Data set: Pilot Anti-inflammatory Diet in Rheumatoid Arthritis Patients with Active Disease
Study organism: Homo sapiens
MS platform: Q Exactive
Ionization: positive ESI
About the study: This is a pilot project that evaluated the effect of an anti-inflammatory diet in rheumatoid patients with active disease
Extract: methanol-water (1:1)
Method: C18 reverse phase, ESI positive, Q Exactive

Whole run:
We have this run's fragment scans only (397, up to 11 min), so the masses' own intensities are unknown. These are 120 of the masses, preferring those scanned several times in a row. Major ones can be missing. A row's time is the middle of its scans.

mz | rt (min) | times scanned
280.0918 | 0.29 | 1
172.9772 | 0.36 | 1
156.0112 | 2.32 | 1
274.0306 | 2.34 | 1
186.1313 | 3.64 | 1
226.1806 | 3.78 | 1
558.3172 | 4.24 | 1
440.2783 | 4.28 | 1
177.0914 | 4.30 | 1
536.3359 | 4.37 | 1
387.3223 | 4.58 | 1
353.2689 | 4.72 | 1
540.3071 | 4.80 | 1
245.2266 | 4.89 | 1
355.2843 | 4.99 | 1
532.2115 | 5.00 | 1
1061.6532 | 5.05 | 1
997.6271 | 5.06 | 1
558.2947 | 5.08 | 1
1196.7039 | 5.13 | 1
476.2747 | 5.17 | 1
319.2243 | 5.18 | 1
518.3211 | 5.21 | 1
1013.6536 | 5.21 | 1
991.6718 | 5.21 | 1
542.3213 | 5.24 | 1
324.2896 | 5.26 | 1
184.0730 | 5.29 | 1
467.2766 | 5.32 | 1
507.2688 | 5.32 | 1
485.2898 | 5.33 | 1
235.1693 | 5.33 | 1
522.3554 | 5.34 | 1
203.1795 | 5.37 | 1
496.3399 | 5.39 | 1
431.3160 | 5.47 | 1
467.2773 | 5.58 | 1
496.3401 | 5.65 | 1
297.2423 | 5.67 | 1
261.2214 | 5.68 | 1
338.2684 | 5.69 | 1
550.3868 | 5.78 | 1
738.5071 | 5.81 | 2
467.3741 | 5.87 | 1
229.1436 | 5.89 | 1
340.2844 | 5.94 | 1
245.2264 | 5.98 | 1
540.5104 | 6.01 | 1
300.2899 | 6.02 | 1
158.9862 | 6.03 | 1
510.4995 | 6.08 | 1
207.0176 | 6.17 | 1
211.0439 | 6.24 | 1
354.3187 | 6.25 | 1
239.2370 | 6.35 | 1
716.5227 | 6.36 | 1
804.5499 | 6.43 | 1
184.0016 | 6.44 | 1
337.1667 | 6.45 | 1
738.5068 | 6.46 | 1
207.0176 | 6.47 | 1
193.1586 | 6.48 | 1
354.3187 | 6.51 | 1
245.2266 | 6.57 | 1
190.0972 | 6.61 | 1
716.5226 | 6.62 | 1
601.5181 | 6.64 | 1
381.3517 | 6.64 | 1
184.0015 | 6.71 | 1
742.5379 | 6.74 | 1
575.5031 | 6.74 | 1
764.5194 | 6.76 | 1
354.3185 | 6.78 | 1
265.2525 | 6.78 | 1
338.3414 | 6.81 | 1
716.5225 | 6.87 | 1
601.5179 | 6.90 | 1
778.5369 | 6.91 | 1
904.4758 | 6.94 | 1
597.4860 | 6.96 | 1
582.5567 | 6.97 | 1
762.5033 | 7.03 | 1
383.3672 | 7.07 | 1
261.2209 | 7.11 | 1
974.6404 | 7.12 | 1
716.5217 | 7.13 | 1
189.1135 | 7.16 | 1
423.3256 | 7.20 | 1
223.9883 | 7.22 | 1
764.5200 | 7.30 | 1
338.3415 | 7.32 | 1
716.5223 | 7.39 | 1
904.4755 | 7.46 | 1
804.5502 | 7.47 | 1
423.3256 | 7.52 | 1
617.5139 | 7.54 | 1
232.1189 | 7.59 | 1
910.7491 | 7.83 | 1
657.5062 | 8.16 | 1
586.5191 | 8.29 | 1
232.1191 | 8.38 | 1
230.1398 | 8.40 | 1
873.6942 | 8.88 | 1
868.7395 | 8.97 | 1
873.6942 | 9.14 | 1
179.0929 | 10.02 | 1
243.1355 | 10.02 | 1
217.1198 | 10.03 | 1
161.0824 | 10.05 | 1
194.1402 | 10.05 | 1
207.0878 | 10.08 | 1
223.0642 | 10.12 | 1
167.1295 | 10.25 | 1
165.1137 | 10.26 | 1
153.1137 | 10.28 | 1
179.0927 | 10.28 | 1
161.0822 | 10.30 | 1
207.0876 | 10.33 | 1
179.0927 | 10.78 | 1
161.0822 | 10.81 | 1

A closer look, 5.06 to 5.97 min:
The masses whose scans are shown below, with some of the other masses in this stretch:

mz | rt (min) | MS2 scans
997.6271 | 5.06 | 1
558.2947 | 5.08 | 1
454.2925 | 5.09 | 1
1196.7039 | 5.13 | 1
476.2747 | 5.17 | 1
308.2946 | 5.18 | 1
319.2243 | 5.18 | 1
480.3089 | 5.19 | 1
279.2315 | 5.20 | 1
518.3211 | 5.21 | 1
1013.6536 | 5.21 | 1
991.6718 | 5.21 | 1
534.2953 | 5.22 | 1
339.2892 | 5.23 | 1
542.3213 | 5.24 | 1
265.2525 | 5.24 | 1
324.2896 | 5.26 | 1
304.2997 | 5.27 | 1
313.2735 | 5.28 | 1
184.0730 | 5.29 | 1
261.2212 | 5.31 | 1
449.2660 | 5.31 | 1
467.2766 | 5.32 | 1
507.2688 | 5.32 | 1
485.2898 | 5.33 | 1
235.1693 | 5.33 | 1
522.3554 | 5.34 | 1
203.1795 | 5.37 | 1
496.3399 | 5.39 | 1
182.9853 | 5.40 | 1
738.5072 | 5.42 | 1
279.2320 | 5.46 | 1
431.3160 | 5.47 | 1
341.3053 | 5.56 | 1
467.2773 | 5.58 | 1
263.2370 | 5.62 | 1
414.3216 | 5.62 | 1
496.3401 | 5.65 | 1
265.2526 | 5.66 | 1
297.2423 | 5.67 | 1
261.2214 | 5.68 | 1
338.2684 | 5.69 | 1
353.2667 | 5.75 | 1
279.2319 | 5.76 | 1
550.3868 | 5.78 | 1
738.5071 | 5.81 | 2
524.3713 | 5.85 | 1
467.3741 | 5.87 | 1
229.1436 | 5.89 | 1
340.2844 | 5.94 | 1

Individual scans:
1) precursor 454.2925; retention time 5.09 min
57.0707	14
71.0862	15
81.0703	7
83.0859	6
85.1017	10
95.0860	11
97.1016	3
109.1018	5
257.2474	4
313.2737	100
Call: lysophosphatidylethanolamine; LPE 16:0; C21H44NO7P; [M+H]+.
Peak formulas, by exact mass:
  57.0707 = C4H9+
  71.0862 = C5H11+
  81.0703 = C6H9+
  83.0859 = C6H11+
  85.1017 = C6H13+
  95.0860 = C7H11+
  109.1018 = C8H13+
  313.2737 = C19H37O3+

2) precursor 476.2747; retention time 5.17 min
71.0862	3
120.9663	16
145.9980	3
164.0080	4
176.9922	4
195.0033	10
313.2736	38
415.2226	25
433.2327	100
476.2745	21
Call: Appears at about the same time as scan 1, and the two masses fit one molecule, C21H44NO7P, as [M+H]+ there and [M+Na]+ here. LPE 16:0, C21H44NO7P, [M+Na]+ (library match). Compound class: lysophosphatidylethanolamine.
Peak formulas, by exact mass:
  71.0862 = C5H11+
  145.9980 = C2H6NNaO3P+
  164.0080 = C2H8NNaO4P+
  176.9922 = C3H7NaO5P+
  195.0033 = C3H9NaO6P+
  313.2736 = C19H37O3+
  415.2226 = C19H37NaO6P+ (loss of C2H7NO)
  433.2327 = C19H39NaO7P+ (loss of C2H5N)
  476.2745 = C21H44NNaO7P+ precursor

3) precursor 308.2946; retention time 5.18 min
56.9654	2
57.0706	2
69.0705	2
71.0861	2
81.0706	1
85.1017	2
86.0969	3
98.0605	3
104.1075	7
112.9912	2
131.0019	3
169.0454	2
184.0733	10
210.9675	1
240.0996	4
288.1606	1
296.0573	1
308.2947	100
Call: Fragments with one fitting formula: 104.1075 C5H14NO+, 98.0605 C5H8NO+, 86.0969 C5H12N+, 85.1017 C6H13+, 81.0706 C6H9+, 71.0861 C5H11+, 69.0705 C5H9+, 57.0706 C4H9+.

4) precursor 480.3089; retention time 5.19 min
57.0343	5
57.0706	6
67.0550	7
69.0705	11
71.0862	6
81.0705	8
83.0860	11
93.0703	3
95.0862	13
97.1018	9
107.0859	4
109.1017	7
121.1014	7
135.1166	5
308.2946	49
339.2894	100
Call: Level 3: LPE 18:1 | C23H46NO7P | [M+H]+. The chain is known only by its carbons and double bonds.
Peak formulas, by exact mass:
  57.0343 = C3H5O+
  57.0706 = C4H9+
  67.0550 = C5H7+
  69.0705 = C5H9+
  71.0862 = C5H11+
  81.0705 = C6H9+
  83.0860 = C6H11+
  95.0862 = C7H11+
  97.1018 = C7H13+
  107.0859 = C8H11+
  109.1017 = C8H13+
  121.1014 = C9H13+
  135.1166 = C10H15+
  339.2894 = C21H39O3+

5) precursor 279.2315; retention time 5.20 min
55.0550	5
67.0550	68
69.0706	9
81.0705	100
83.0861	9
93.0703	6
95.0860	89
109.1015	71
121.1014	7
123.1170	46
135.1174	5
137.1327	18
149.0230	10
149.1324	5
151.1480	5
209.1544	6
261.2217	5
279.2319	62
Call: The ion is C18H31O2+. Likely class: Fatty Acyls.
Peak formulas, by exact mass:
  55.0550 = C4H7+
  67.0550 = C5H7+
  69.0706 = C5H9+
  81.0705 = C6H9+
  83.0861 = C6H11+
  93.0703 = C7H9+
  95.0860 = C7H11+
  109.1015 = C8H13+
  121.1014 = C9H13+
  123.1170 = C9H15+
  135.1174 = C10H15+
  137.1327 = C10H17+
  149.1324 = C11H17+
  151.1480 = C11H19+
  209.1544 = C13H21O2+ (loss of C5H10)
  261.2217 = C18H29O+ (loss of H2O)
  279.2319 = C18H31O2+ precursor

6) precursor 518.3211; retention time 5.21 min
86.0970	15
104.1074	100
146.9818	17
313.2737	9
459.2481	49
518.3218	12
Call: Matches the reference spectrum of LPC 16:0: C24H50NO7P, ion [M+Na]+. Compound class: lysophosphatidylcholine.
Peak formulas, by exact mass:
  86.0970 = C5H12N+
  104.1074 = C5H14NO+
  146.9818 = C2H5NaO4P+
  313.2737 = C19H37O3+
  459.2481 = C21H41NaO7P+ (loss of C3H9N)
  518.3218 = C24H50NNaO7P+ precursor

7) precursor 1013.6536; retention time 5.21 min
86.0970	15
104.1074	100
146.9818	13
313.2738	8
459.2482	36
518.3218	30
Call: Appears at about the same time as scan 6, and the two masses fit one molecule, C24H50NO7P, as [M+Na]+ there and [2M+Na]+ here. That would make the ion C48H100N2NaO14P2+.
Peak formulas, by exact mass:
  86.0970 = C5H12N+
  104.1074 = C5H14NO+
  146.9818 = C2H5NaO4P+
  313.2738 = C19H37O3+

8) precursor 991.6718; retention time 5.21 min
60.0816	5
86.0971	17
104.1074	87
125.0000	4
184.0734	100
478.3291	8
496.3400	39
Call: Comes out with scan 6, and together they fit one molecule, C24H50NO7P, as [M+Na]+ there and [2M+H]+ here. So this ion is probably C48H101N2O14P2+.
Peak formulas, by exact mass:
  60.0816 = C3H10N+
  86.0971 = C5H12N+
  104.1074 = C5H14NO+
  125.0000 = C2H6O4P+
  184.0734 = C5H15NO4P+
  478.3291 = C24H49NO6P+

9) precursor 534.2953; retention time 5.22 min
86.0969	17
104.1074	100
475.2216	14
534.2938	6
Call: Elutes with scan 6, and the two masses fit one molecule, C24H50NO7P, as [M+Na]+ there and [M+K]+ here. Probably LPC 16:0, C24H50NO7P, as [M+K]+.
Peak formulas, by exact mass:
  86.0969 = C5H12N+
  104.1074 = C5H14NO+
  534.2938 = C24H50KNO7P+ precursor

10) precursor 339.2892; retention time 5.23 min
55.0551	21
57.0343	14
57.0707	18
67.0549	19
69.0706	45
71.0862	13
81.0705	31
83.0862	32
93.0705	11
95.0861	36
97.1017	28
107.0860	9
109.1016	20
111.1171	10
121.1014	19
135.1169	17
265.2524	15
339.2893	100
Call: The ion is C21H39O3+. Likely class: Glycerolipids. Possibly formed in the source.
Peak formulas, by exact mass:
  55.0551 = C4H7+
  57.0343 = C3H5O+
  57.0707 = C4H9+
  67.0549 = C5H7+
  69.0706 = C5H9+
  71.0862 = C5H11+
  81.0705 = C6H9+
  83.0862 = C6H11+
  93.0705 = C7H9+
  95.0861 = C7H11+
  97.1017 = C7H13+
  107.0860 = C8H11+
  109.1016 = C8H13+
  111.1171 = C8H15+
  121.1014 = C9H13+
  135.1169 = C10H15+
  339.2893 = C21H39O3+ precursor

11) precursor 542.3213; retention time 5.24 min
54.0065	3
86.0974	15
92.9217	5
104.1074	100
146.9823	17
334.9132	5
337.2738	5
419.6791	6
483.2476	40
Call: Likely formula C26H50NO7P ([M+Na]+, ion C26H50NNaO7P+). Likely class: Glycerophospholipids.
Peak formulas, by exact mass:
  86.0974 = C5H12N+
  104.1074 = C5H14NO+
  146.9823 = C2H5NaO4P+
  337.2738 = C21H37O3+

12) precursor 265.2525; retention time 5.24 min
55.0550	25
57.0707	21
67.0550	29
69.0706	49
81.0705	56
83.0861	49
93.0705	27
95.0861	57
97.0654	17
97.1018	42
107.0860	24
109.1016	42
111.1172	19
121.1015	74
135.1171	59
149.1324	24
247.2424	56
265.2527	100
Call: The ion is C18H33O+. Likely class: Fatty Acyls.
Peak formulas, by exact mass:
  55.0550 = C4H7+
  57.0707 = C4H9+
  67.0550 = C5H7+
  69.0706 = C5H9+
  81.0705 = C6H9+
  83.0861 = C6H11+
  93.0705 = C7H9+
  95.0861 = C7H11+
  97.0654 = C6H9O+
  97.1018 = C7H13+
  107.0860 = C8H11+
  109.1016 = C8H13+
  111.1172 = C8H15+
  121.1015 = C9H13+
  135.1171 = C10H15+
  149.1324 = C11H17+
  247.2424 = C18H31+ (loss of H2O)
  265.2527 = C18H33O+ precursor

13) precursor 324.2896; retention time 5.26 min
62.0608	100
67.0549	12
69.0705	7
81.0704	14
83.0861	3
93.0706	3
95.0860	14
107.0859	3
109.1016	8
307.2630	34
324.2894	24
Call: Lipid NAE 18:2 (C20H37NO2, [M+H]+); chains and positions are not fixed.
Peak formulas, by exact mass:
  62.0608 = C2H8NO+
  67.0549 = C5H7+
  69.0705 = C5H9+
  81.0704 = C6H9+
  95.0860 = C7H11+
  109.1016 = C8H13+
  324.2894 = C20H38NO2+ precursor

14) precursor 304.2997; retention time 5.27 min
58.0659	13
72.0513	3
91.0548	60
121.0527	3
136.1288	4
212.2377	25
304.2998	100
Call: Benzododecinium, CCCCCCCCCCCC[N+](C)(C)Cc1ccccc1 or a close isomer (C21H38N, [M]+). Likely class: Benzene and substituted derivatives.
Peak formulas, by exact mass:
  58.0659 = C3H8N+
  91.0548 = C7H7+
  212.2377 = C14H30N+ (loss of C7H8)
  304.2998 = C21H38N+ precursor

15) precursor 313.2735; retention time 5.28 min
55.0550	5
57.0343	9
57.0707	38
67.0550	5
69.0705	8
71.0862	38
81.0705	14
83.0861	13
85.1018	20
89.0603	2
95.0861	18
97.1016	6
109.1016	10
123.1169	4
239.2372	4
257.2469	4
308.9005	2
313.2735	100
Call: The ion is C19H37O3+. Likely class: Glycerolipids.
Peak formulas, by exact mass:
  55.0550 = C4H7+
  57.0343 = C3H5O+
  57.0707 = C4H9+
  67.0550 = C5H7+
  69.0705 = C5H9+
  71.0862 = C5H11+
  81.0705 = C6H9+
  83.0861 = C6H11+
  85.1018 = C6H13+
  95.0861 = C7H11+
  97.1016 = C7H13+
  109.1016 = C8H13+
  123.1169 = C9H15+
  239.2372 = C16H31O+ (loss of C3H6O2)
  313.2735 = C19H37O3+ precursor

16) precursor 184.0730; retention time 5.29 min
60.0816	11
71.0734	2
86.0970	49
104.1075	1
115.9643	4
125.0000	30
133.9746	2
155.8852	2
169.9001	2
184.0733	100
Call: The ion is C5H15NO4P+.
Peak formulas, by exact mass:
  60.0816 = C3H10N+
  86.0970 = C5H12N+ (loss of H3PO4)
  125.0000 = C2H6O4P+ (loss of C3H9N)
  184.0733 = C5H15NO4P+ precursor

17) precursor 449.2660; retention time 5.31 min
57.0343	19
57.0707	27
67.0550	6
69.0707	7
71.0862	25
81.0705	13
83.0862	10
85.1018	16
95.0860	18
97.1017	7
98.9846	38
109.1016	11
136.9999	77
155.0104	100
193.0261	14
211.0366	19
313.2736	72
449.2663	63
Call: Fragments with one fitting formula: 109.1016 C8H13+, 97.1017 C7H13+, 95.0860 C7H11+, 85.1018 C6H13+, 83.0862 C6H11+, 81.0705 C6H9+, 71.0862 C5H11+, 69.0707 C5H9+, 67.0550 C5H7+, 57.0707 C4H9+, 57.0343 C3H5O+.

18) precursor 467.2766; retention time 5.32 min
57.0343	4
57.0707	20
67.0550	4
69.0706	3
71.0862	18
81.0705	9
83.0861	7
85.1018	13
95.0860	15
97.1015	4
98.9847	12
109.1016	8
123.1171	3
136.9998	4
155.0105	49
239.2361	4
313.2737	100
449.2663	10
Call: Ion formula probably C22H44O8P+. Likely class: Glycerophospholipids.
Peak formulas, by exact mass:
  57.0343 = C3H5O+
  57.0707 = C4H9+
  67.0550 = C5H7+
  71.0862 = C5H11+
  81.0705 = C6H9+
  83.0861 = C6H11+
  85.1018 = C6H13+
  95.0860 = C7H11+
  97.1015 = C7H13+
  98.9847 = H4O4P+
  109.1016 = C8H13+
  155.0105 = C3H8O5P+
  313.2737 = C19H37O3+
  449.2663 = C22H42O7P+ (loss of H2O)

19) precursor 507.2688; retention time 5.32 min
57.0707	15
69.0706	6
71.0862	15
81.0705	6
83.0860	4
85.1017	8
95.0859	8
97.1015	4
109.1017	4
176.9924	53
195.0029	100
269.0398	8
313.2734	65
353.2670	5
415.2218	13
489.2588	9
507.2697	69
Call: Lipid LPG 16:0 (C22H45O9P, [M+Na]+); chains and positions are not fixed.
Peak formulas, by exact mass:
  57.0707 = C4H9+
  69.0706 = C5H9+
  71.0862 = C5H11+
  81.0705 = C6H9+
  83.0860 = C6H11+
  85.1017 = C6H13+
  95.0859 = C7H11+
  176.9924 = C3H7NaO5P+
  195.0029 = C3H9NaO6P+
  353.2670 = C19H38NaO4+
  415.2218 = C19H37NaO6P+ (loss of C3H8O3)
  489.2588 = C22H43NaO8P+ (loss of H2O)
  507.2697 = C22H45NaO9P+ precursor

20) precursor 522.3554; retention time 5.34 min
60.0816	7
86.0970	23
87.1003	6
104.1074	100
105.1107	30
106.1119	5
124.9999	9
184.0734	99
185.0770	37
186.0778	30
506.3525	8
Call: Lipid: LPC 18:1 (C26H52NO7P, [M+H]+).
Peak formulas, by exact mass:
  60.0816 = C3H10N+
  86.0970 = C5H12N+
  104.1074 = C5H14NO+
  124.9999 = C2H6O4P+
  184.0734 = C5H15NO4P+

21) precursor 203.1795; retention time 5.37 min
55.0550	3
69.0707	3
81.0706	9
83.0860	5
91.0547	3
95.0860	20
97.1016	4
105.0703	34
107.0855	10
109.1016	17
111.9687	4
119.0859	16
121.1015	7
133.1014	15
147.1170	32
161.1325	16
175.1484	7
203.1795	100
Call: The ion is C15H23+.
Peak formulas, by exact mass:
  55.0550 = C4H7+
  69.0707 = C5H9+
  81.0706 = C6H9+
  83.0860 = C6H11+
  91.0547 = C7H7+
  95.0860 = C7H11+
  97.1016 = C7H13+
  105.0703 = C8H9+ (loss of C7H14)
  107.0855 = C8H11+ (loss of C7H12)
  109.1016 = C8H13+ (loss of C7H10)
  119.0859 = C9H11+ (loss of C6H12)
  121.1015 = C9H13+ (loss of C6H10)
  133.1014 = C10H13+ (loss of C5H10)
  147.1170 = C11H15+ (loss of C4H8)
  161.1325 = C12H17+ (loss of C3H6)
  175.1484 = C13H19+ (loss of C2H4)
  203.1795 = C15H23+ precursor

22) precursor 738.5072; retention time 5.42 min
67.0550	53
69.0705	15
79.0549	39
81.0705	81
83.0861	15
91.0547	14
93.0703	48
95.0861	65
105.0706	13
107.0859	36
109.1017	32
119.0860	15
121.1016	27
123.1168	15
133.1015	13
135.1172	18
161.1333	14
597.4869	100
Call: PE 36:5, C41H72NO8P, [M+H]+; phosphatidylethanolamine by its class-specific fragments.
Peak formulas, by exact mass:
  67.0550 = C5H7+
  69.0705 = C5H9+
  79.0549 = C6H7+
  81.0705 = C6H9+
  83.0861 = C6H11+
  91.0547 = C7H7+
  93.0703 = C7H9+
  95.0861 = C7H11+
  105.0706 = C8H9+
  107.0859 = C8H11+
  109.1017 = C8H13+
  119.0860 = C9H11+
  121.1016 = C9H13+
  123.1168 = C9H15+
  133.1015 = C10H13+
  135.1172 = C10H15+
  161.1333 = C12H17+

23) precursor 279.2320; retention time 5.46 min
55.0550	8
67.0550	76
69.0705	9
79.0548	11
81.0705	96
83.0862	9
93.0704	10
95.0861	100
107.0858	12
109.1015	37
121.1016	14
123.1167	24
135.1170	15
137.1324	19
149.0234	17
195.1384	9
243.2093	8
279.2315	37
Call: The ion is C18H31O2+. Likely class: Fatty Acyls.
Peak formulas, by exact mass:
  55.0550 = C4H7+
  67.0550 = C5H7+
  69.0705 = C5H9+
  79.0548 = C6H7+
  81.0705 = C6H9+
  83.0862 = C6H11+
  93.0704 = C7H9+
  95.0861 = C7H11+
  107.0858 = C8H11+
  109.1015 = C8H13+
  121.1016 = C9H13+
  123.1167 = C9H15+
  135.1170 = C10H15+
  137.1324 = C10H17+
  195.1384 = C12H19O2+ (loss of C6H12)
  279.2315 = C18H31O2+ precursor

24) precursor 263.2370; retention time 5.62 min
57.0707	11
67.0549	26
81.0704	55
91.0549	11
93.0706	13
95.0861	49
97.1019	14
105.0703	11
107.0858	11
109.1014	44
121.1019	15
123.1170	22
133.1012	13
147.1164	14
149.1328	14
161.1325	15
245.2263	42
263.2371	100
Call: The ion is C18H31O+. Likely class: Fatty Acyls.
Peak formulas, by exact mass:
  57.0707 = C4H9+
  67.0549 = C5H7+
  81.0704 = C6H9+
  91.0549 = C7H7+
  93.0706 = C7H9+
  95.0861 = C7H11+
  97.1019 = C7H13+
  105.0703 = C8H9+
  107.0858 = C8H11+
  109.1014 = C8H13+
  121.1019 = C9H13+
  123.1170 = C9H15+
  133.1012 = C10H13+
  147.1164 = C11H15+
  149.1328 = C11H17+
  161.1325 = C12H17+
  245.2263 = C18H29+ (loss of H2O)
  263.2371 = C18H31O+ precursor

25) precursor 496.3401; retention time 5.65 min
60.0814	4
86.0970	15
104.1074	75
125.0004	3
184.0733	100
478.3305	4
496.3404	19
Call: Fragments are those of a lysophosphatidylcholine. Mass fits LPC 16:0, C24H50NO7P, as [M+H]+.
Peak formulas, by exact mass:
  60.0814 = C3H10N+
  86.0970 = C5H12N+
  104.1074 = C5H14NO+
  184.0733 = C5H15NO4P+
  496.3404 = C24H51NO7P+ precursor

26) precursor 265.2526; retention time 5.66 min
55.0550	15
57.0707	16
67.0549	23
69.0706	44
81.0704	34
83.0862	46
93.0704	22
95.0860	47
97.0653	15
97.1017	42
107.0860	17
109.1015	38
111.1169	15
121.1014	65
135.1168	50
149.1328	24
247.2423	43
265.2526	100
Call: FA 18:1, C18H34O2, [M+H-H2O]+ (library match). Class: fatty acid.
Peak formulas, by exact mass:
  55.0550 = C4H7+
  57.0707 = C4H9+
  67.0549 = C5H7+
  69.0706 = C5H9+
  81.0704 = C6H9+
  83.0862 = C6H11+
  93.0704 = C7H9+
  95.0860 = C7H11+
  97.0653 = C6H9O+
  97.1017 = C7H13+
  107.0860 = C8H11+
  109.1015 = C8H13+
  111.1169 = C8H15+
  121.1014 = C9H13+
  135.1168 = C10H15+
  149.1328 = C11H17+
  247.2423 = C18H31+ (loss of H2O)
  265.2526 = C18H33O+ precursor

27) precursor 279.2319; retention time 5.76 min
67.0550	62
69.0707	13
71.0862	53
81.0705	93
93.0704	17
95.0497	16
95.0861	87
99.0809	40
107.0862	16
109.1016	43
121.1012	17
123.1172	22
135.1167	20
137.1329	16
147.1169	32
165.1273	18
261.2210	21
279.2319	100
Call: The ion is C18H31O2+.
Peak formulas, by exact mass:
  67.0550 = C5H7+
  69.0707 = C5H9+
  71.0862 = C5H11+
  81.0705 = C6H9+
  93.0704 = C7H9+
  95.0497 = C6H7O+
  95.0861 = C7H11+
  99.0809 = C6H11O+
  107.0862 = C8H11+
  109.1016 = C8H13+
  121.1012 = C9H13+
  123.1172 = C9H15+
  135.1167 = C10H15+
  137.1329 = C10H17+
  147.1169 = C11H15+
  165.1273 = C11H17O+
  279.2319 = C18H31O2+ precursor

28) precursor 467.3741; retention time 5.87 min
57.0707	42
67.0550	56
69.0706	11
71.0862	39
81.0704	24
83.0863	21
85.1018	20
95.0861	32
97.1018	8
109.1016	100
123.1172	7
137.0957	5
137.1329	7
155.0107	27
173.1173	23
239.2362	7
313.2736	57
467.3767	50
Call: Ion formula probably C28H51O5+.
Peak formulas, by exact mass:
  57.0707 = C4H9+
  67.0550 = C5H7+
  69.0706 = C5H9+
  71.0862 = C5H11+
  81.0704 = C6H9+
  83.0863 = C6H11+
  85.1018 = C6H13+
  95.0861 = C7H11+
  97.1018 = C7H13+
  109.1016 = C8H13+
  123.1172 = C9H15+
  137.0957 = C9H13O+
  137.1329 = C10H17+
  173.1173 = C9H17O3+
  313.2736 = C19H37O3+
  467.3767 = C28H51O5+ precursor

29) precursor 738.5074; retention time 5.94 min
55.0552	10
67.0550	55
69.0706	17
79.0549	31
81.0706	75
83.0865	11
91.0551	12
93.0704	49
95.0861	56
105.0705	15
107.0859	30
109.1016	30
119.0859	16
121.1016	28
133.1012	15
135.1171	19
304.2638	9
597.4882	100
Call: Lipid: PE 36:5 (C41H72NO8P, [M+H]+).
Peak formulas, by exact mass:
  55.0552 = C4H7+
  67.0550 = C5H7+
  69.0706 = C5H9+
  79.0549 = C6H7+
  81.0706 = C6H9+
  83.0865 = C6H11+
  91.0551 = C7H7+
  93.0704 = C7H9+
  95.0861 = C7H11+
  105.0705 = C8H9+
  107.0859 = C8H11+
  109.1016 = C8H13+
  119.0859 = C9H11+
  121.1016 = C9H13+
  133.1012 = C10H13+
  135.1171 = C10H15+
  304.2638 = C20H34NO+

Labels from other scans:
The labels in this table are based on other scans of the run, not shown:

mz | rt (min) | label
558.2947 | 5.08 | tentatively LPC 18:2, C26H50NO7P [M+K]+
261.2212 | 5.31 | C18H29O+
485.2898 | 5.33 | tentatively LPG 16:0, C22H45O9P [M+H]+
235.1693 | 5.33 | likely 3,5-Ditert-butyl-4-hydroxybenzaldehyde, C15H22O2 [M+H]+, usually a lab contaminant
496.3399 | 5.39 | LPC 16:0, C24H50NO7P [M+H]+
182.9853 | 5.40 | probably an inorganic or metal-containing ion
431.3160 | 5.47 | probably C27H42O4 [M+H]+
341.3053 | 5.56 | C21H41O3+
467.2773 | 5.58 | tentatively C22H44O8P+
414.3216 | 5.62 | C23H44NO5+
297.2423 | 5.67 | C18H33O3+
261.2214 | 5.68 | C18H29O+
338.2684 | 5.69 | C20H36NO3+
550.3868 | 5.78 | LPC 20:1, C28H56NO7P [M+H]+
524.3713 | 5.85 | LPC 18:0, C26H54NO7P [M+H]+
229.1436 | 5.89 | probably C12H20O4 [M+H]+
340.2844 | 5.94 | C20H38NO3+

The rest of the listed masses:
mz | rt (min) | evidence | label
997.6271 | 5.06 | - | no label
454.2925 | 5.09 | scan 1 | LPE 16:0, C21H44NO7P [M+H]+
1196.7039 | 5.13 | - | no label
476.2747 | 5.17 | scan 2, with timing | probably [M+Na]+ of the molecule that gives 454.2925 (LPE 16:0)
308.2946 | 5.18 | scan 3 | no label
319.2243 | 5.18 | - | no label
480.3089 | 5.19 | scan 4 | LPE 18:1, C23H46NO7P [M+H]+
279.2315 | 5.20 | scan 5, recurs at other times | C18H31O2+ (perhaps background, or a peak's tail)
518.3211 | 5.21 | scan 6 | putatively LPC 16:0, C24H50NO7P [M+Na]+
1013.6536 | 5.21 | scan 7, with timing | probably [2M+Na]+ of the molecule that gives 518.3211 (putatively LPC 16:0)
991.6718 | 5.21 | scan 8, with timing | probably [2M+H]+ of the molecule that gives 518.3211 (putatively LPC 16:0)
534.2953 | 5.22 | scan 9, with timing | probably [M+K]+ of the molecule that gives 518.3211 (putatively LPC 16:0)
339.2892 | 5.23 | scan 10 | C21H39O3+
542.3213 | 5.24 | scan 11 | probably C26H50NO7P [M+Na]+
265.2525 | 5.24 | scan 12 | C18H33O+
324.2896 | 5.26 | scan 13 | NAE 18:2, C20H37NO2 [M+H]+
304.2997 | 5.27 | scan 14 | Benzododecinium or an isomer, C21H38N [M]+, usually a lab contaminant
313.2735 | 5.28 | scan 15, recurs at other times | C19H37O3+ (perhaps background, or a peak's tail)
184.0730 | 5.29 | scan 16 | C5H15NO4P+
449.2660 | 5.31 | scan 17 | no label
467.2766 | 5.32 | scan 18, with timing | probably [M+H-H2O]+ of the molecule that gives 507.2688 (LPG 16:0)
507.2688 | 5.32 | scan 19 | LPG 16:0, C22H45O9P [M+Na]+
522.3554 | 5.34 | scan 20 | LPC 18:1, C26H52NO7P [M+H]+
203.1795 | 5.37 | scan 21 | C15H23+
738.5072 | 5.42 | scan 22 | PE 36:5, C41H72NO8P [M+H]+
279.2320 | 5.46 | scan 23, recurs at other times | C18H31O2+ (perhaps background, or a peak's tail)
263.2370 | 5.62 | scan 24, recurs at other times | C18H31O+ (perhaps background, or a peak's tail)
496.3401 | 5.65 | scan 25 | LPC 16:0, C24H50NO7P [M+H]+
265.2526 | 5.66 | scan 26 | putatively FA 18:1, C18H34O2 [M+H-H2O]+
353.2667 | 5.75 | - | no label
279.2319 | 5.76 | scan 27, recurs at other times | C18H31O2+ (perhaps background, or a peak's tail)
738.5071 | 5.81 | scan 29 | PE 36:5, C41H72NO8P [M+H]+
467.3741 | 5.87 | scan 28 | tentatively C28H51O5+

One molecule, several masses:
- At 5.09 min, 2 masses probably come from one molecule, LPE 16:0 (C21H44NO7P): 454.2925 [M+H]+ and 476.2747 [M+Na]+.
- At 5.21 min, 4 masses probably come from one molecule, putatively LPC 16:0 (C24H50NO7P): 518.3211 [M+Na]+, 534.2953 [M+K]+, 991.6718 [2M+H]+ and 1013.6536 [2M+Na]+.
- At 5.32 min, 2 masses probably come from one molecule, LPG 16:0 (C22H45O9P): 507.2688 [M+Na]+ and 467.2766 [M+H-H2O]+.